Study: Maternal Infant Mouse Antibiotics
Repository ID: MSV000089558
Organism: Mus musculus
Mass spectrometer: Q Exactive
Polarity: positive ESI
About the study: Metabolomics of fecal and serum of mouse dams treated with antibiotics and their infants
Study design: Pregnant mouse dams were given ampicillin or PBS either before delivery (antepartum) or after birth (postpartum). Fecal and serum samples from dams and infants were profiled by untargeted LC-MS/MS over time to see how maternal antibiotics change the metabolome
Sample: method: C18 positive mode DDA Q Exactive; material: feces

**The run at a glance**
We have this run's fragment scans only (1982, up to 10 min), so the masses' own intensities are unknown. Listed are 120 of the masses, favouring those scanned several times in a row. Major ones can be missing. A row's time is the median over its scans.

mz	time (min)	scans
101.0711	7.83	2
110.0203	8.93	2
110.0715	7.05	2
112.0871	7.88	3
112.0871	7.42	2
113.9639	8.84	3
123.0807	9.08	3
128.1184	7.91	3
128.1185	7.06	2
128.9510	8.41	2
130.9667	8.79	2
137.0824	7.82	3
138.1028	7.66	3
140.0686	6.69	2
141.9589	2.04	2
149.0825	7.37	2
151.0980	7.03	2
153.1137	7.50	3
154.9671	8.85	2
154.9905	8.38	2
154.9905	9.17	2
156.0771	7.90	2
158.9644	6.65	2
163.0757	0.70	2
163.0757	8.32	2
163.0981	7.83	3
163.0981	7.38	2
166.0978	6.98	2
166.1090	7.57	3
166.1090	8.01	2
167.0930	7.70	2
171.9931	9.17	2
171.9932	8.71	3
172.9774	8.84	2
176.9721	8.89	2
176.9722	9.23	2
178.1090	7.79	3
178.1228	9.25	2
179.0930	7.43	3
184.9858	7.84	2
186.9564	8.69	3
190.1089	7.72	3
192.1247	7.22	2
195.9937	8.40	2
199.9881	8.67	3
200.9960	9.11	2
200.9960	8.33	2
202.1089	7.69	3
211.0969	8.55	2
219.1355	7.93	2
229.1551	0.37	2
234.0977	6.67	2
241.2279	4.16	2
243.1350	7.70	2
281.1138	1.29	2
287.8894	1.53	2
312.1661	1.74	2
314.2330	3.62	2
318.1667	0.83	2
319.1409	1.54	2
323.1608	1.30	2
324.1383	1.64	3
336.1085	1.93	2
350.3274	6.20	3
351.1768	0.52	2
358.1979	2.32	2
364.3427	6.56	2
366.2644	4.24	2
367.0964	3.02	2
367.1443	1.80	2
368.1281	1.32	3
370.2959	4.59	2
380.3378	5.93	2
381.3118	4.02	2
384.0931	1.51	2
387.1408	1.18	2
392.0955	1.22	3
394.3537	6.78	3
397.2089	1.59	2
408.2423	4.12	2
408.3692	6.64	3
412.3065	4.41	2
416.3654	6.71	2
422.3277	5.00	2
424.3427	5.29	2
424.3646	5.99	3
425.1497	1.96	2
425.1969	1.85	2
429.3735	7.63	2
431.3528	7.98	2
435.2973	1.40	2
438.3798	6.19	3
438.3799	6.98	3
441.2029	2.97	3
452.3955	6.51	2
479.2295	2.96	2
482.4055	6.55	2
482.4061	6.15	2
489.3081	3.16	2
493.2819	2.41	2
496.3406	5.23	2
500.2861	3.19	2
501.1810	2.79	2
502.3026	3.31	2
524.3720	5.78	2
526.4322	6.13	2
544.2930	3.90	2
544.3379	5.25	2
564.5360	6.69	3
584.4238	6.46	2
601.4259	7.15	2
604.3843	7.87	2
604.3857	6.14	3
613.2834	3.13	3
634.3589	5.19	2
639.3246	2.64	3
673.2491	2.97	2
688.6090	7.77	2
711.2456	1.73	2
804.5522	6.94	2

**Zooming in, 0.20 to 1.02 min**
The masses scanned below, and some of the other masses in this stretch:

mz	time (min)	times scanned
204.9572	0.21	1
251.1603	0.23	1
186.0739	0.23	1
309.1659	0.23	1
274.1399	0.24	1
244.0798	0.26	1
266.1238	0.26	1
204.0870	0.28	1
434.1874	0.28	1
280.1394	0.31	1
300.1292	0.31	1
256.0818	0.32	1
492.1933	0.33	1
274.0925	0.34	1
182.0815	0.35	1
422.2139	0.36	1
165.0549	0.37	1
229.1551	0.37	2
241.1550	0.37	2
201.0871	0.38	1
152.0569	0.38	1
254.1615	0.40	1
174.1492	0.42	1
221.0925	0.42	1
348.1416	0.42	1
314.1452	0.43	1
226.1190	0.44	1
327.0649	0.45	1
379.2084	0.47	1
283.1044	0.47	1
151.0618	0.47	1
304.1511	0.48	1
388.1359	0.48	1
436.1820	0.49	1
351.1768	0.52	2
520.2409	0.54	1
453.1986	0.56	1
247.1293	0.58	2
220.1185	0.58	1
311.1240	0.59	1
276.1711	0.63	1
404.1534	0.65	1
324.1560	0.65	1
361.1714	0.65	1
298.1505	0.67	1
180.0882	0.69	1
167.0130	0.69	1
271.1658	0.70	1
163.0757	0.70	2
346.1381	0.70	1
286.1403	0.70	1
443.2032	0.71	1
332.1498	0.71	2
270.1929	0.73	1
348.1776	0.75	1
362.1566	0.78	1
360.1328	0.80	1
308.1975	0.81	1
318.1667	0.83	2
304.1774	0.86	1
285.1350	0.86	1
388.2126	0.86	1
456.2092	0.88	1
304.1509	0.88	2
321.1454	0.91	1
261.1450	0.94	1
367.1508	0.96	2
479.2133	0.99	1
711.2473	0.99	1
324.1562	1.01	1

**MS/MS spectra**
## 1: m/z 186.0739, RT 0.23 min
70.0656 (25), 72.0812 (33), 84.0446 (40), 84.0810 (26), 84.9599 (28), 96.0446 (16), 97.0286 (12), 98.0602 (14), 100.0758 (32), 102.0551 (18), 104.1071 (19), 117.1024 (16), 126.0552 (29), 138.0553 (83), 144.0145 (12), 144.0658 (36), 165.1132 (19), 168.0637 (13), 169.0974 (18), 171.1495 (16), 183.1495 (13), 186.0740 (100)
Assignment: Losses from the precursor: H2O to 168.0637. By mass alone: 144.0658 C6H10NO3+, 102.0551 C4H8NO2+, 100.0758 C5H10NO+, 84.0810 C5H10N+, 72.0812 C4H10N+, 70.0656 C4H8N+. Formula: undetermined. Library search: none.

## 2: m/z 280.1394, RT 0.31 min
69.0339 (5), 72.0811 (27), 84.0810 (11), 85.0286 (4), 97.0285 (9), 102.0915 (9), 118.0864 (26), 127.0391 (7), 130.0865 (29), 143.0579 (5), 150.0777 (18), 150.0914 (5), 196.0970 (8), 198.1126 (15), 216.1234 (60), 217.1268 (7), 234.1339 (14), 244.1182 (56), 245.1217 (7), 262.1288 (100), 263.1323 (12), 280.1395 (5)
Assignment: Level 3: related to the [M+H]+ ion of a known compound, CC(C)(C)C(N)C(=O)OCC(=O)C(O)C(O)C(O)CO, with -CH2 (-14.0157 Da). So [M+H]+ of C11H21NO7. The formula is firmer than the structure.
Fragment ions: m/z 280.1395 C11H22NO7+ precursor; m/z 262.1288 C11H20NO6+; m/z 244.1182 C11H18NO5+; m/z 234.1339 C10H20NO5+; m/z 216.1234 C10H18NO4+; m/z 198.1126 C10H16NO3+; m/z 196.0970 C10H14NO3+; m/z 150.0914 C9H12NO+; m/z 130.0865 C6H12NO2+; m/z 118.0864 C5H12NO2+; m/z 102.0915 C5H12NO+; m/z 97.0285 C5H5O2+; m/z 85.0286 C4H5O2+; m/z 84.0810 C5H10N+; m/z 72.0811 C4H10N+

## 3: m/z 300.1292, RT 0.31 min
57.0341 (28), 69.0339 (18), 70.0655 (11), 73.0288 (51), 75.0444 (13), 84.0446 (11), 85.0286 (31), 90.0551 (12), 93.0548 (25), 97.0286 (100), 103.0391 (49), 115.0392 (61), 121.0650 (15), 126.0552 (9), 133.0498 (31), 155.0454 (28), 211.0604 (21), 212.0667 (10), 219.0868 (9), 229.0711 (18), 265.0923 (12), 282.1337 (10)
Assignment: Ion C10H22NO9+, likely [M+NH4]+ of C10H18O9; structure open. Confidence 0.99.
Fragment ions: m/z 265.0923 C10H17O8+; m/z 229.0711 C10H13O6+; m/z 219.0868 C9H15O6+; m/z 211.0604 C10H11O5+; m/z 133.0498 C5H9O4+; m/z 121.0650 C8H9O+; m/z 115.0392 C5H7O3+; m/z 103.0391 C4H7O3+; m/z 97.0286 C5H5O2+; m/z 93.0548 C3H9O3+; m/z 85.0286 C4H5O2+; m/z 75.0444 C3H7O2+; m/z 73.0288 C3H5O2+; m/z 69.0339 C4H5O+; m/z 57.0341 C3H5O+

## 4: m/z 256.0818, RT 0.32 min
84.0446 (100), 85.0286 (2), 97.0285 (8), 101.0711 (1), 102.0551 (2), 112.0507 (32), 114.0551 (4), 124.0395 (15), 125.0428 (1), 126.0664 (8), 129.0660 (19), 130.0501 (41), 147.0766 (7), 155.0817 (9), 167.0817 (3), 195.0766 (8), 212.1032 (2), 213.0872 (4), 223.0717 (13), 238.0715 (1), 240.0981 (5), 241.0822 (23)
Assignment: Composition C11H14NO6+; not identified further. Confidence 0.91.
Ranked candidates for C11H13NO6 [M+H]+: ribosylnicotinic acid, O=C([O-])c1ccc[n+](C2OC(CO)C(O)C2O)c1 (0.32); other (0.68)
Fragment ions: m/z 130.0501 C5H8NO3+; m/z 124.0395 C6H6NO2+; m/z 97.0285 C5H5O2+; m/z 84.0446 C4H6NO+

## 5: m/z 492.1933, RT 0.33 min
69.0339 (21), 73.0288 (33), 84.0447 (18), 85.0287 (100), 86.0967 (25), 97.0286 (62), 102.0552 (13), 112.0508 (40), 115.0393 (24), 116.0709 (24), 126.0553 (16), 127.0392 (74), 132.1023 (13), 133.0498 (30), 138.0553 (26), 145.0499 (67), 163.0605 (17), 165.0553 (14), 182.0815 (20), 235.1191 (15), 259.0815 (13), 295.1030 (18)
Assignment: Composition C17H34NO15+; not identified further. Confidence 0.99.
Fragment ions: m/z 295.1030 C11H19O9+; m/z 259.0815 C11H15O7+; m/z 182.0815 C9H12NO3+; m/z 165.0553 C9H9O3+; m/z 163.0605 C6H11O5+; m/z 145.0499 C6H9O4+; m/z 133.0498 C5H9O4+; m/z 127.0392 C6H7O3+; m/z 115.0393 C5H7O3+; m/z 97.0286 C5H5O2+; m/z 85.0287 C4H5O2+; m/z 73.0288 C3H5O2+; m/z 69.0339 C4H5O+

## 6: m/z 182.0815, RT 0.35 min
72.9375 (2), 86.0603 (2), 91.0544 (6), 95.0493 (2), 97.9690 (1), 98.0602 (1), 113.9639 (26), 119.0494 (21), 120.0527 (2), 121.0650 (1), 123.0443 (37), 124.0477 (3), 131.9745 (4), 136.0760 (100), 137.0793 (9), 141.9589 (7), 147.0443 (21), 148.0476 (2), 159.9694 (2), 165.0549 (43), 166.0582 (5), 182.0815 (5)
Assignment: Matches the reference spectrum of Tyrosine. Formula C9H11NO3, ion [M+H]+, structure NC(Cc1ccc(O)cc1)C(=O)O.
Fragment ions: m/z 182.0815 C9H12NO3+ precursor; m/z 165.0549 C9H9O3+; m/z 147.0443 C9H7O2+; m/z 136.0760 C8H10NO+; m/z 123.0443 C7H7O2+; m/z 121.0650 C8H9O+; m/z 119.0494 C8H7O+; m/z 95.0493 C6H7O+; m/z 91.0544 C7H7+

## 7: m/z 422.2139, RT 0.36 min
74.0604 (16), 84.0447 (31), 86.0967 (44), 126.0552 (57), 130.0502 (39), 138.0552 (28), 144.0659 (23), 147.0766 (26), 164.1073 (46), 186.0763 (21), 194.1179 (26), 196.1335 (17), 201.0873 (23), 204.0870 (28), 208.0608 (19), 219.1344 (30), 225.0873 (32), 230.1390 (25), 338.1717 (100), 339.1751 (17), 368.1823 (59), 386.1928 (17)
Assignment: Ion C17H32N3O9+, likely [M+H]+ of C17H31N3O9; structure open. Confidence 0.95.
Fragment ions: m/z 386.1928 C17H28N3O7+; m/z 368.1823 C17H26N3O6+; m/z 338.1717 C16H24N3O5+; m/z 230.1390 C11H20NO4+; m/z 225.0873 C10H13N2O4+; m/z 219.1344 C9H19N2O4+; m/z 208.0608 C10H10NO4+; m/z 204.0870 C8H14NO5+; m/z 201.0873 C8H13N2O4+; m/z 196.1335 C11H18NO2+; m/z 194.1179 C11H16NO2+; m/z 186.0763 C8H12NO4+; m/z 164.1073 C10H14NO+; m/z 147.0766 C5H11N2O3+; m/z 144.0659 C6H10NO3+; m/z 138.0552 C7H8NO2+; m/z 130.0502 C5H8NO3+; m/z 126.0552 C6H8NO2+; m/z 86.0967 C5H12N+; m/z 84.0447 C4H6NO+; m/z 74.0604 C3H8NO+

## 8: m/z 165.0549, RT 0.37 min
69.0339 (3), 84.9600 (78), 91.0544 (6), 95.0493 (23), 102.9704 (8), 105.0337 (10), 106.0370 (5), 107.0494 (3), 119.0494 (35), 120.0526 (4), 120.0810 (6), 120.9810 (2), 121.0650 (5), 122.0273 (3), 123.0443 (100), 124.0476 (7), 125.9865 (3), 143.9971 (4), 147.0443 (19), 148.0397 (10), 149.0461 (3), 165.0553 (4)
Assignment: Appears at about the same time as scan 6, and together they fit one molecule, C9H11NO3, as [M+H]+ there and [M+H-NH3]+ here. So this ion is probably C9H9O3+.
Fragment ions: m/z 165.0553 C9H9O3+ precursor; m/z 147.0443 C9H7O2+; m/z 123.0443 C7H7O2+; m/z 121.0650 C8H9O+; m/z 119.0494 C8H7O+; m/z 105.0337 C7H5O+; m/z 95.0493 C6H7O+; m/z 91.0544 C7H7+

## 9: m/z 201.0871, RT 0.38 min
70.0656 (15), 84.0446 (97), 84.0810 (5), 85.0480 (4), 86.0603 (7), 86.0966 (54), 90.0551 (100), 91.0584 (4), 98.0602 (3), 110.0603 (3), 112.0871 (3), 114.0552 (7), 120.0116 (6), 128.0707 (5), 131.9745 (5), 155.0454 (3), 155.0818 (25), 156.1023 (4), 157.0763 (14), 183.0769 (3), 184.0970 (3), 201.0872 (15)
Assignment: Composition C8H13N2O4+; not identified further. Confidence 0.99.
Fragment ions: m/z 201.0872 C8H13N2O4+ precursor; m/z 155.0818 C7H11N2O2+; m/z 128.0707 C6H10NO2+; m/z 114.0552 C5H8NO2+; m/z 90.0551 C3H8NO2+; m/z 86.0966 C5H12N+; m/z 86.0603 C4H8NO+; m/z 84.0810 C5H10N+; m/z 84.0446 C4H6NO+; m/z 70.0656 C4H8N+

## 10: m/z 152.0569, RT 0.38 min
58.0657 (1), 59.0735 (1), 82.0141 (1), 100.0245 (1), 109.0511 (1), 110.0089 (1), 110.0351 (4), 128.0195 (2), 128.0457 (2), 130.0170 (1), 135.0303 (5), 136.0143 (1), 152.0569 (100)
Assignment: Composition C5H6N5O+; not identified further. Confidence 1.00.
Fragment ions: m/z 152.0569 C5H6N5O+ precursor; m/z 135.0303 C5H3N4O+; m/z 110.0351 C4H4N3O+; m/z 109.0511 C4H5N4+

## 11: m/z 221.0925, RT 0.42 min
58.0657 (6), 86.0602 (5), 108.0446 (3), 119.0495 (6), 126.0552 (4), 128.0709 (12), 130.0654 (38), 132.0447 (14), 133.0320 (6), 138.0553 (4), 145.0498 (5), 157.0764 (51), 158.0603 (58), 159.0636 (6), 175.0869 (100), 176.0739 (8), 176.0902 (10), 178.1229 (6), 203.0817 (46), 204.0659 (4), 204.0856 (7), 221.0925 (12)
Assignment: Ion C11H13N2O3+, likely [M+H]+ of C11H12N2O3; structure open. Confidence 0.97.
Ranked candidates for C11H12N2O3 [M+H]+: Oxindolylalanine, NC(CC1C(=O)Nc2ccccc21)C(=O)O (0.33); O=C(O)C1CC2(O)c3ccccc3NC2N1 (0.12); O=CC1CC2(O)c3ccccc3NC2(O)N1 (0.05); other (0.50)
Fragment ions: m/z 221.0925 C11H13N2O3+ precursor; m/z 203.0817 C11H11N2O2+; m/z 175.0869 C10H11N2O+; m/z 158.0603 C10H8NO+; m/z 157.0764 C10H9N2+; m/z 132.0447 C8H6NO+; m/z 130.0654 C9H8N+; m/z 128.0709 C6H10NO2+; m/z 119.0495 C8H7O+; m/z 86.0602 C4H8NO+; m/z 58.0657 C3H8N+

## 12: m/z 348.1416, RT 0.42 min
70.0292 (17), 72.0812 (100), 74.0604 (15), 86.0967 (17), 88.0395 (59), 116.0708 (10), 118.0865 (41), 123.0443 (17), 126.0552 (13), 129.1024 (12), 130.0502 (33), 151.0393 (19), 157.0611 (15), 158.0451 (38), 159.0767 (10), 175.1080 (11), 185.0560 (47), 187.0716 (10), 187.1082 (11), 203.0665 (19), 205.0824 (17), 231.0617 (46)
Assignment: Ion C13H22N3O8+, likely [M+H]+ of C13H21N3O8; structure open. Confidence 0.97.
Ranked candidates for C13H21N3O8 [M+H]+: Asp-Asp-Val, CC(C)C(NC(=O)C(CC(=O)O)NC(=O)C(N)CC(=O)O)C(=O)O (0.47); other (0.53)
Fragment ions: m/z 231.0617 C8H11N2O6+; m/z 205.0824 C7H13N2O5+; m/z 203.0665 C7H11N2O5+; m/z 187.1082 C8H15N2O3+; m/z 187.0716 C7H11N2O4+; m/z 185.0560 C7H9N2O4+; m/z 175.1080 C7H15N2O3+; m/z 159.0767 C6H11N2O3+; m/z 158.0451 C6H8NO4+; m/z 157.0611 C6H9N2O3+; m/z 151.0393 C8H7O3+; m/z 130.0502 C5H8NO3+; m/z 129.1024 C6H13N2O+; m/z 126.0552 C6H8NO2+; m/z 123.0443 C7H7O2+; m/z 118.0865 C5H12NO2+; m/z 116.0708 C5H10NO2+; m/z 88.0395 C3H6NO2+; m/z 86.0967 C5H12N+; m/z 74.0604 C3H8NO+; m/z 72.0812 C4H10N+; m/z 70.0292 C3H4NO+

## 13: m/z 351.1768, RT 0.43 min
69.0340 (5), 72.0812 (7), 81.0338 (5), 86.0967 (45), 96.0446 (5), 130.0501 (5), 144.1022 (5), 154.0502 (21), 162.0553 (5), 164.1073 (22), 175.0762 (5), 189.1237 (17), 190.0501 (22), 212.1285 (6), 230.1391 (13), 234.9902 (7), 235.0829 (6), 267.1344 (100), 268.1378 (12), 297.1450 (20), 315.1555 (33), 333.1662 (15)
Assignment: Ion C14H27N2O8+, likely [M+H]+ of C14H26N2O8; structure open. Confidence 0.97.
Ranked candidates for C14H26N2O8 [M+H]+: CC(C)CC(NCC(=O)C(O)C(O)C(O)CO)C(=O)NCC(=O)O (in silico) (0.10); CC(C)CC(NC(C=O)C(O)C(O)C(O)CO)C(=O)NCC(=O)O (in silico) (0.03); other (0.87)
Fragment ions: m/z 333.1662 C14H25N2O7+; m/z 315.1555 C14H23N2O6+; m/z 297.1450 C14H21N2O5+; m/z 267.1344 C13H19N2O4+; m/z 230.1391 C11H20NO4+; m/z 212.1285 C11H18NO3+; m/z 190.0501 C10H8NO3+; m/z 189.1237 C8H17N2O3+; m/z 175.0762 C11H11O2+; m/z 164.1073 C10H14NO+; m/z 162.0553 C9H8NO2+; m/z 154.0502 C7H8NO3+; m/z 144.1022 C7H14NO2+; m/z 130.0501 C5H8NO3+; m/z 96.0446 C5H6NO+; m/z 86.0967 C5H12N+; m/z 81.0338 C5H5O+; m/z 72.0812 C4H10N+; m/z 69.0340 C4H5O+

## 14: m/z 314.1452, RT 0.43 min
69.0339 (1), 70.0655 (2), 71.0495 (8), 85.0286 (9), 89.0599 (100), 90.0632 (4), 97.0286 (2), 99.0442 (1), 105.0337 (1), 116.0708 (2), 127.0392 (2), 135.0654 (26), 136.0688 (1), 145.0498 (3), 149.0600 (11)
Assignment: Composition C11H24NO9+; not identified further. Confidence 1.00.
Fragment ions: m/z 149.0600 C9H9O2+; m/z 135.0654 C5H11O4+; m/z 89.0599 C4H9O2+; m/z 85.0286 C4H5O2+; m/z 71.0495 C4H7O+

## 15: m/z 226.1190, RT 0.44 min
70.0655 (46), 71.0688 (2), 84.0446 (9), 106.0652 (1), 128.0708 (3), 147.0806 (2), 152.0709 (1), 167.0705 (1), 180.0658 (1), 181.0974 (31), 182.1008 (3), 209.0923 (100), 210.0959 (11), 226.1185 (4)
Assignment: Composition C10H16N3O3+; not identified further. Confidence 1.00. Likely class: Carboxylic acids and derivatives.
Fragment ions: m/z 226.1185 C10H16N3O3+ precursor; m/z 209.0923 C10H13N2O3+; m/z 181.0974 C9H13N2O2+; m/z 84.0446 C4H6NO+; m/z 70.0655 C4H8N+

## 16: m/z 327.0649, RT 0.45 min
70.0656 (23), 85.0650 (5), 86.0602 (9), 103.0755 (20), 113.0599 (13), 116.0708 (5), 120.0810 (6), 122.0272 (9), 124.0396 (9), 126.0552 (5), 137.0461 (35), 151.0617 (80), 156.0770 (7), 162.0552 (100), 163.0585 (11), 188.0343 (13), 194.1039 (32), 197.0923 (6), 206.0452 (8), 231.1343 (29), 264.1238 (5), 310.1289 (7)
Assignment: By mass alone: 137.0461 C5H5N4O+, 126.0552 C6H8NO2+, 124.0396 C6H6NO2+, 120.0810 C8H10N+, 116.0708 C5H10NO2+, 113.0599 C6H9O2+, 103.0755 C5H11O2+, 86.0602 C4H8NO+, 70.0656 C4H8N+. Formula: undetermined. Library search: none.

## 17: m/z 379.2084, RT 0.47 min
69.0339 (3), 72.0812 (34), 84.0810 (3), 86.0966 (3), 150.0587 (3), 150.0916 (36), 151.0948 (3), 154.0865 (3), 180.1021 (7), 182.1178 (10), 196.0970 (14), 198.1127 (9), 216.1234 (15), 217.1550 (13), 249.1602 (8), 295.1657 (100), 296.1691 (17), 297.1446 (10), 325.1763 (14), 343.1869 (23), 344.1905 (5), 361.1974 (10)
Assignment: Ion C16H31N2O8+, likely [M+H]+ of C16H30N2O8; structure open. Confidence 0.99.
Ranked candidates for C16H30N2O8 [M+H]+: CC(C)C(NC(=O)C(NCC(=O)C(O)C(O)C(O)CO)C(C)C)C(=O)O (in silico) (0.12); CC(C)C(NC(=O)C(NCC1(O)OC(CO)C(O)C1O)C(C)C)C(=O)O (in silico) (0.04); other (0.84)
Fragment ions: m/z 361.1974 C16H29N2O7+; m/z 343.1869 C16H27N2O6+; m/z 325.1763 C16H25N2O5+; m/z 297.1446 C14H21N2O5+; m/z 295.1657 C15H23N2O4+; m/z 249.1602 C14H21N2O2+; m/z 217.1550 C10H21N2O3+; m/z 216.1234 C10H18NO4+; m/z 198.1127 C10H16NO3+; m/z 196.0970 C10H14NO3+; m/z 182.1178 C10H16NO2+; m/z 180.1021 C10H14NO2+; m/z 150.0916 C9H12NO+; m/z 72.0812 C4H10N+

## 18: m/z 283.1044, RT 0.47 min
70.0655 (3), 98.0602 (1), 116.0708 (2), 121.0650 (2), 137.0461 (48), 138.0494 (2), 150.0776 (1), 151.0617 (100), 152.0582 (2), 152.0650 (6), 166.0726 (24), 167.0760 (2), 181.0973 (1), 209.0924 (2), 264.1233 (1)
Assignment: Composition C11H15N4O5+; not identified further. Confidence 0.94.
Fragment ions: m/z 151.0617 C6H7N4O+; m/z 137.0461 C5H5N4O+

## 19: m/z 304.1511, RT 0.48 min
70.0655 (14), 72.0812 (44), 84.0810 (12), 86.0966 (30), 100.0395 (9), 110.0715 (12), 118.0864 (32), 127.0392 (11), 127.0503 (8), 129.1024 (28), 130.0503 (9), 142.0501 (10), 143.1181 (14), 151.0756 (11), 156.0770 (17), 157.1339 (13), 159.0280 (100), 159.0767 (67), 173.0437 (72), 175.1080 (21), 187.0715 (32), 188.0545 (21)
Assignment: Ion C12H22N3O6+, likely [M+H]+ of C12H21N3O6; structure open. Confidence 0.94.
Fragment ions: m/z 187.0715 C7H11N2O4+; m/z 175.1080 C7H15N2O3+; m/z 173.0437 C5H7N3O4+•; m/z 159.0767 C6H11N2O3+; m/z 159.0280 C4H5N3O4+•; m/z 157.1339 C8H17N2O+; m/z 156.0770 C6H10N3O2+; m/z 151.0756 C9H11O2+; m/z 143.1181 C7H15N2O+; m/z 142.0501 C6H8NO3+; m/z 130.0503 C5H8NO3+; m/z 129.1024 C6H13N2O+; m/z 127.0503 C5H7N2O2+; m/z 127.0392 C6H7O3+; m/z 118.0864 C5H12NO2+; m/z 110.0715 C5H8N3+; m/z 100.0395 C4H6NO2+; m/z 86.0966 C5H12N+; m/z 84.0810 C5H10N+; m/z 72.0812 C4H10N+; m/z 70.0655 C4H8N+

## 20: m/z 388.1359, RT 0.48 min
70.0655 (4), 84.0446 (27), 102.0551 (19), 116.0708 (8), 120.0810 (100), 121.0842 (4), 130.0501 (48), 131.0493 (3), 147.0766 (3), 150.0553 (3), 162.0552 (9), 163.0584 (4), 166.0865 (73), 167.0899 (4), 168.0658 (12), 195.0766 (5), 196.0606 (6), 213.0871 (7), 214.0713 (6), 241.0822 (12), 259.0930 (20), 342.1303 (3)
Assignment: Best formula C15H21N3O9 as [M+H]+; not identified further.
Fragment ions: m/z 259.0930 C10H15N2O6+; m/z 241.0822 C10H13N2O5+; m/z 214.0713 C9H12NO5+; m/z 213.0871 C9H13N2O4+; m/z 196.0606 C9H10NO4+; m/z 195.0766 C9H11N2O3+; m/z 168.0658 C8H10NO3+; m/z 166.0865 C9H12NO2+; m/z 162.0552 C9H8NO2+; m/z 130.0501 C5H8NO3+; m/z 120.0810 C8H10N+; m/z 116.0708 C5H10NO2+; m/z 102.0551 C4H8NO2+; m/z 84.0446 C4H6NO+

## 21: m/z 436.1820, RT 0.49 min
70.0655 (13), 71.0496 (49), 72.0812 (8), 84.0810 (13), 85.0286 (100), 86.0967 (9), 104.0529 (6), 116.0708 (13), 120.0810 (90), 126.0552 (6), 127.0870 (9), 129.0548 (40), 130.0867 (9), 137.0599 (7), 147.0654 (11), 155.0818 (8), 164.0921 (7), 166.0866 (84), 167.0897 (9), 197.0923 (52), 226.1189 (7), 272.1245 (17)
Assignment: Composition C18H30NO11+; not identified further. Confidence 1.00.
Fragment ions: m/z 166.0866 C9H12NO2+; m/z 164.0921 C6H14NO4+; m/z 147.0654 C6H11O4+; m/z 137.0599 C8H9O2+; m/z 129.0548 C6H9O3+; m/z 85.0286 C4H5O2+; m/z 71.0496 C4H7O+

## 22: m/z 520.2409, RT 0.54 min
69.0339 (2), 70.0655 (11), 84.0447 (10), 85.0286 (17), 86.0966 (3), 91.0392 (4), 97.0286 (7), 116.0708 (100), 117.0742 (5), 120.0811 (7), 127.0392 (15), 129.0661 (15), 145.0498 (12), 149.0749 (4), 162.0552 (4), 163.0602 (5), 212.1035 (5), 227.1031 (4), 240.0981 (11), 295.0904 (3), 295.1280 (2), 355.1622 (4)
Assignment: Ion C24H34N5O8+, likely [M+H]+ of C24H33N5O8; structure open. Confidence 0.72.
Fragment ions: m/z 355.1622 C15H23N4O6+; m/z 240.0981 C10H14N3O4+; m/z 212.1035 C9H14N3O3+; m/z 163.0602 C6H11O5+; m/z 145.0498 C6H9O4+; m/z 129.0661 C5H9N2O2+; m/z 127.0392 C6H7O3+; m/z 120.0811 C8H10N+; m/z 116.0708 C5H10NO2+; m/z 97.0286 C5H5O2+; m/z 85.0286 C4H5O2+; m/z 84.0447 C4H6NO+; m/z 70.0655 C4H8N+

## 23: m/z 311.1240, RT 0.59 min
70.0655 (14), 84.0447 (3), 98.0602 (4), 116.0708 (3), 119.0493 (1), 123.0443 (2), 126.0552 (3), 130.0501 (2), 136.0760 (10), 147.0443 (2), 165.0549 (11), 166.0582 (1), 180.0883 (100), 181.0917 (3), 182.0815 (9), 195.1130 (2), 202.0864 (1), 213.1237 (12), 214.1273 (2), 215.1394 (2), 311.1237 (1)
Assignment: Likely Glutamyltyrosine, NC(CCC(=O)NC(Cc1ccc(O)cc1)C(=O)O)C(=O)O (C14H18N2O6, [M+H]+).

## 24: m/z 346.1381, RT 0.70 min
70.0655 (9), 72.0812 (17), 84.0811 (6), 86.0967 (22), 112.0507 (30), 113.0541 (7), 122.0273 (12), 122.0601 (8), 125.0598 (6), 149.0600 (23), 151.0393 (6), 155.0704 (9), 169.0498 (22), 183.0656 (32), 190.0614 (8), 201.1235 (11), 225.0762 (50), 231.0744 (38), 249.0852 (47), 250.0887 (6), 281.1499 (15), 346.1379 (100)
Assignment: Ion C15H21N3NaO5+, likely [M+Na]+ of C15H21N3O5; structure open. This ion alone may not settle the call. Confidence 0.83.
Fragment ions: m/z 346.1379 C15H21N3NaO5+ precursor; m/z 281.1499 C14H21N2O4+; m/z 249.0852 C10H14N2NaO4+; m/z 231.0744 C10H12N2NaO3+; m/z 225.0762 C11H13O5+; m/z 201.1235 C9H17N2O3+; m/z 190.0614 C9H8N3O2+; m/z 183.0656 C9H11O4+; m/z 169.0498 C8H9O4+; m/z 155.0704 C8H11O3+; m/z 151.0393 C8H7O3+; m/z 149.0600 C9H9O2+; m/z 125.0598 C7H9O2+; m/z 122.0601 C7H8NO+; m/z 112.0507 C4H6N3O+; m/z 86.0967 C5H12N+; m/z 84.0811 C5H10N+; m/z 72.0812 C4H10N+; m/z 70.0655 C4H8N+

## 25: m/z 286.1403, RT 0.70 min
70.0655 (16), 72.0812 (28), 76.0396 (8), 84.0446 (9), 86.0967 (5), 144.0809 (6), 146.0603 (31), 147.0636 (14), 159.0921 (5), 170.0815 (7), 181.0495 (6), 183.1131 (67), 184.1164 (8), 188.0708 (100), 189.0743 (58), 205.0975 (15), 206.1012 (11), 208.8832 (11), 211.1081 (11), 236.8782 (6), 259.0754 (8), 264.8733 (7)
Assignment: Ion formula probably C12H20N3O5+. Confidence 0.55.
Fragment ions: m/z 211.1081 C10H15N2O3+; m/z 205.0975 C11H13N2O2+; m/z 188.0708 C11H10NO2+; m/z 183.1131 C9H15N2O2+; m/z 181.0495 C9H9O4+; m/z 170.0815 C8H12NO3+; m/z 159.0921 C10H11N2+; m/z 146.0603 C9H8NO+; m/z 144.0809 C10H10N+; m/z 86.0967 C5H12N+; m/z 84.0446 C4H6NO+; m/z 76.0396 C2H6NO2+; m/z 72.0812 C4H10N+; m/z 70.0655 C4H8N+

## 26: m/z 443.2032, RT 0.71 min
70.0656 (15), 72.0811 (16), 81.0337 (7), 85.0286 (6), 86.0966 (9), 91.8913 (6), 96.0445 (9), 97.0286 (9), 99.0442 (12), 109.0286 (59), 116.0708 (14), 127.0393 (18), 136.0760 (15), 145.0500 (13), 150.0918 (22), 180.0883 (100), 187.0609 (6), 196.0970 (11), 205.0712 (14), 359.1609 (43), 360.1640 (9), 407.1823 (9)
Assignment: Ion formula probably C20H31N2O9+. Confidence 0.65.
Fragment ions: m/z 407.1823 C20H27N2O7+; m/z 359.1609 C19H23N2O5+; m/z 205.0712 C8H13O6+; m/z 196.0970 C10H14NO3+; m/z 187.0609 C8H11O5+; m/z 150.0918 C9H12NO+; m/z 145.0500 C6H9O4+; m/z 136.0760 C8H10NO+; m/z 127.0393 C6H7O3+; m/z 116.0708 C5H10NO2+; m/z 109.0286 C6H5O2+; m/z 99.0442 C5H7O2+; m/z 97.0286 C5H5O2+; m/z 96.0445 C5H6NO+; m/z 86.0966 C5H12N+; m/z 85.0286 C4H5O2+; m/z 81.0337 C5H5O+; m/z 72.0811 C4H10N+; m/z 70.0656 C4H8N+

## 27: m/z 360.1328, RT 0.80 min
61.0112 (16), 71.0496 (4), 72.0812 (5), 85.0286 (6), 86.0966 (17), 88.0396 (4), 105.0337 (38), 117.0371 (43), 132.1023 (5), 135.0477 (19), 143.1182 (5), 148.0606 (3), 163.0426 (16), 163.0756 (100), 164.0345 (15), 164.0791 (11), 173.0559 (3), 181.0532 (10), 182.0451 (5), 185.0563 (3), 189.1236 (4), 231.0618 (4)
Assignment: Candidate ion formulas, none certain: C12H26NO9S+ 0.53. Under C12H26NO9S+: fragments: 182.0451 C8H8NO4+, 181.0532 C6H13O4S+, 164.0345 C8H6NO3+, 163.0756 C10H11O2+, 163.0426 C6H11O3S+, 135.0477 C5H11O2S+, 117.0371 C5H9OS+, 105.0337 C7H5O+, 85.0286 C4H5O2+, 61.0112 C2H5S+. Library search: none.

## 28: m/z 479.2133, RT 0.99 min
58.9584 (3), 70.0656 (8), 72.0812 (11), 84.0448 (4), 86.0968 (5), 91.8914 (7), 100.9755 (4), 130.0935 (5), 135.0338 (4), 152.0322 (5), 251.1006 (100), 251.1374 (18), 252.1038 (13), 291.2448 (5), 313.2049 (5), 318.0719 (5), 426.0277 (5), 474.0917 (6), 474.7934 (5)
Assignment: Ion formula probably C20H32N4NaO8+. This ion alone may not settle the call. Confidence 0.82.
Fragment ions: m/z 251.1374 C11H20N2NaO3+; m/z 251.1006 C10H16N2NaO4+; m/z 152.0322 C5H7NNaO3+; m/z 86.0968 C5H12N+; m/z 84.0448 C4H6NO+; m/z 72.0812 C4H10N+; m/z 70.0656 C4H8N+

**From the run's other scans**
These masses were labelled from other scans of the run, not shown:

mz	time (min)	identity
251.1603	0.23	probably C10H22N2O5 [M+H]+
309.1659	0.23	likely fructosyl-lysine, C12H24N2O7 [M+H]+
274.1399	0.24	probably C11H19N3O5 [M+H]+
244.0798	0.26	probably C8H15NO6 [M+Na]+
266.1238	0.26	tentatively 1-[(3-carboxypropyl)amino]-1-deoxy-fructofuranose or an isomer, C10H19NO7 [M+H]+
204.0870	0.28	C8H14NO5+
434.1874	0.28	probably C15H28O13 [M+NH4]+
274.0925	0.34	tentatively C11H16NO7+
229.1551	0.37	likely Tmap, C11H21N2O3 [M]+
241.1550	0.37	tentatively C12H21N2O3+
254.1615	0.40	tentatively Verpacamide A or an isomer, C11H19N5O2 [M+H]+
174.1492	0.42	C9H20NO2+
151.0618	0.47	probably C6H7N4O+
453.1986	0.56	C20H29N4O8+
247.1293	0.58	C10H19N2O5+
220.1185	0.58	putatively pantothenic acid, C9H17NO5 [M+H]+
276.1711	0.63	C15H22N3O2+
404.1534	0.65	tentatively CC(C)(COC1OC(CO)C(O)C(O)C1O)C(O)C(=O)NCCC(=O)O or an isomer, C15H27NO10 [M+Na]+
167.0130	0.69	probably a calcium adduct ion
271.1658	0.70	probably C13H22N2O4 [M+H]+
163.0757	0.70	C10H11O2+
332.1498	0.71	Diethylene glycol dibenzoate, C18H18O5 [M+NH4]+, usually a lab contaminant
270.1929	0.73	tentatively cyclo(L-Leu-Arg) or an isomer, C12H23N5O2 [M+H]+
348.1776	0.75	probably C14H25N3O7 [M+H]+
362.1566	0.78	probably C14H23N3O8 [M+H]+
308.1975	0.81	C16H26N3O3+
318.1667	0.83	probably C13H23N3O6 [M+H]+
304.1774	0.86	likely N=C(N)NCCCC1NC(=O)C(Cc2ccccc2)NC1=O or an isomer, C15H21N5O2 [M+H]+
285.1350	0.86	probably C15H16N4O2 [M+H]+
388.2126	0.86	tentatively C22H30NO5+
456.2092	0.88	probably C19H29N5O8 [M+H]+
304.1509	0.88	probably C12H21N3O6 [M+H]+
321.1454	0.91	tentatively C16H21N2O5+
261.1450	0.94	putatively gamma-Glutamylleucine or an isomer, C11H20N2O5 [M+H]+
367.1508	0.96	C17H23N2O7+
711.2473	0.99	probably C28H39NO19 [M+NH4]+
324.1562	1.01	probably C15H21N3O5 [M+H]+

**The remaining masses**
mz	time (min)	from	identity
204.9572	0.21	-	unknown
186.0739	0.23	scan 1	unknown
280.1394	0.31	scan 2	probably C11H21NO7 [M+H]+
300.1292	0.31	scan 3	probably C10H18O9 [M+NH4]+
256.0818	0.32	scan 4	C11H14NO6+
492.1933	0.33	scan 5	C17H34NO15+
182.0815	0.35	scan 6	putatively Tyrosine, C9H11NO3 [M+H]+
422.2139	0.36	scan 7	probably C17H31N3O9 [M+H]+
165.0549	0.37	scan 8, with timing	probably [M+H-NH3]+ of the molecule that gives 182.0815 (putatively Tyrosine)
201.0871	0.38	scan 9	C8H13N2O4+
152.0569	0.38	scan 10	C5H6N5O+
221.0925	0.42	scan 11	probably C11H12N2O3 [M+H]+
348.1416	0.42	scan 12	probably C13H21N3O8 [M+H]+
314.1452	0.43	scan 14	C11H24NO9+
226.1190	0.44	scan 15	C10H16N3O3+
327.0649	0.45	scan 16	unknown
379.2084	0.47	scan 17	probably C16H30N2O8 [M+H]+
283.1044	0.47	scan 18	C11H15N4O5+
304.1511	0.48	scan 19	probably C12H21N3O6 [M+H]+
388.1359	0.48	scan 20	probably C15H21N3O9 [M+H]+
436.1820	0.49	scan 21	C18H30NO11+
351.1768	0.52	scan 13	probably C14H26N2O8 [M+H]+
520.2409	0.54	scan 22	probably C24H33N5O8 [M+H]+
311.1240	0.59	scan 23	likely Glutamyltyrosine, C14H18N2O6 [M+H]+
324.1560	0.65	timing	probably [M+H]+ of the molecule that gives 346.1381 (C15H21N3O5)
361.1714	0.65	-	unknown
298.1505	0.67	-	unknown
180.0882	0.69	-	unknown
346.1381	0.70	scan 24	probably C15H21N3O5 [M+Na]+
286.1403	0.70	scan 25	tentatively C12H20N3O5+
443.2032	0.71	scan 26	tentatively C20H31N2O9+
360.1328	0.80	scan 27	unknown
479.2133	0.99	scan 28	tentatively C20H32N4NaO8+

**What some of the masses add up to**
- At 0.35 min, 2 masses probably come from one molecule, putatively Tyrosine (C9H11NO3): 182.0815 [M+H]+ and 165.0549 [M+H-NH3]+.
- At 0.70 min, 2 masses probably come from one molecule, C15H21N3O5: 346.1381 [M+Na]+ and 324.1560 [M+H]+.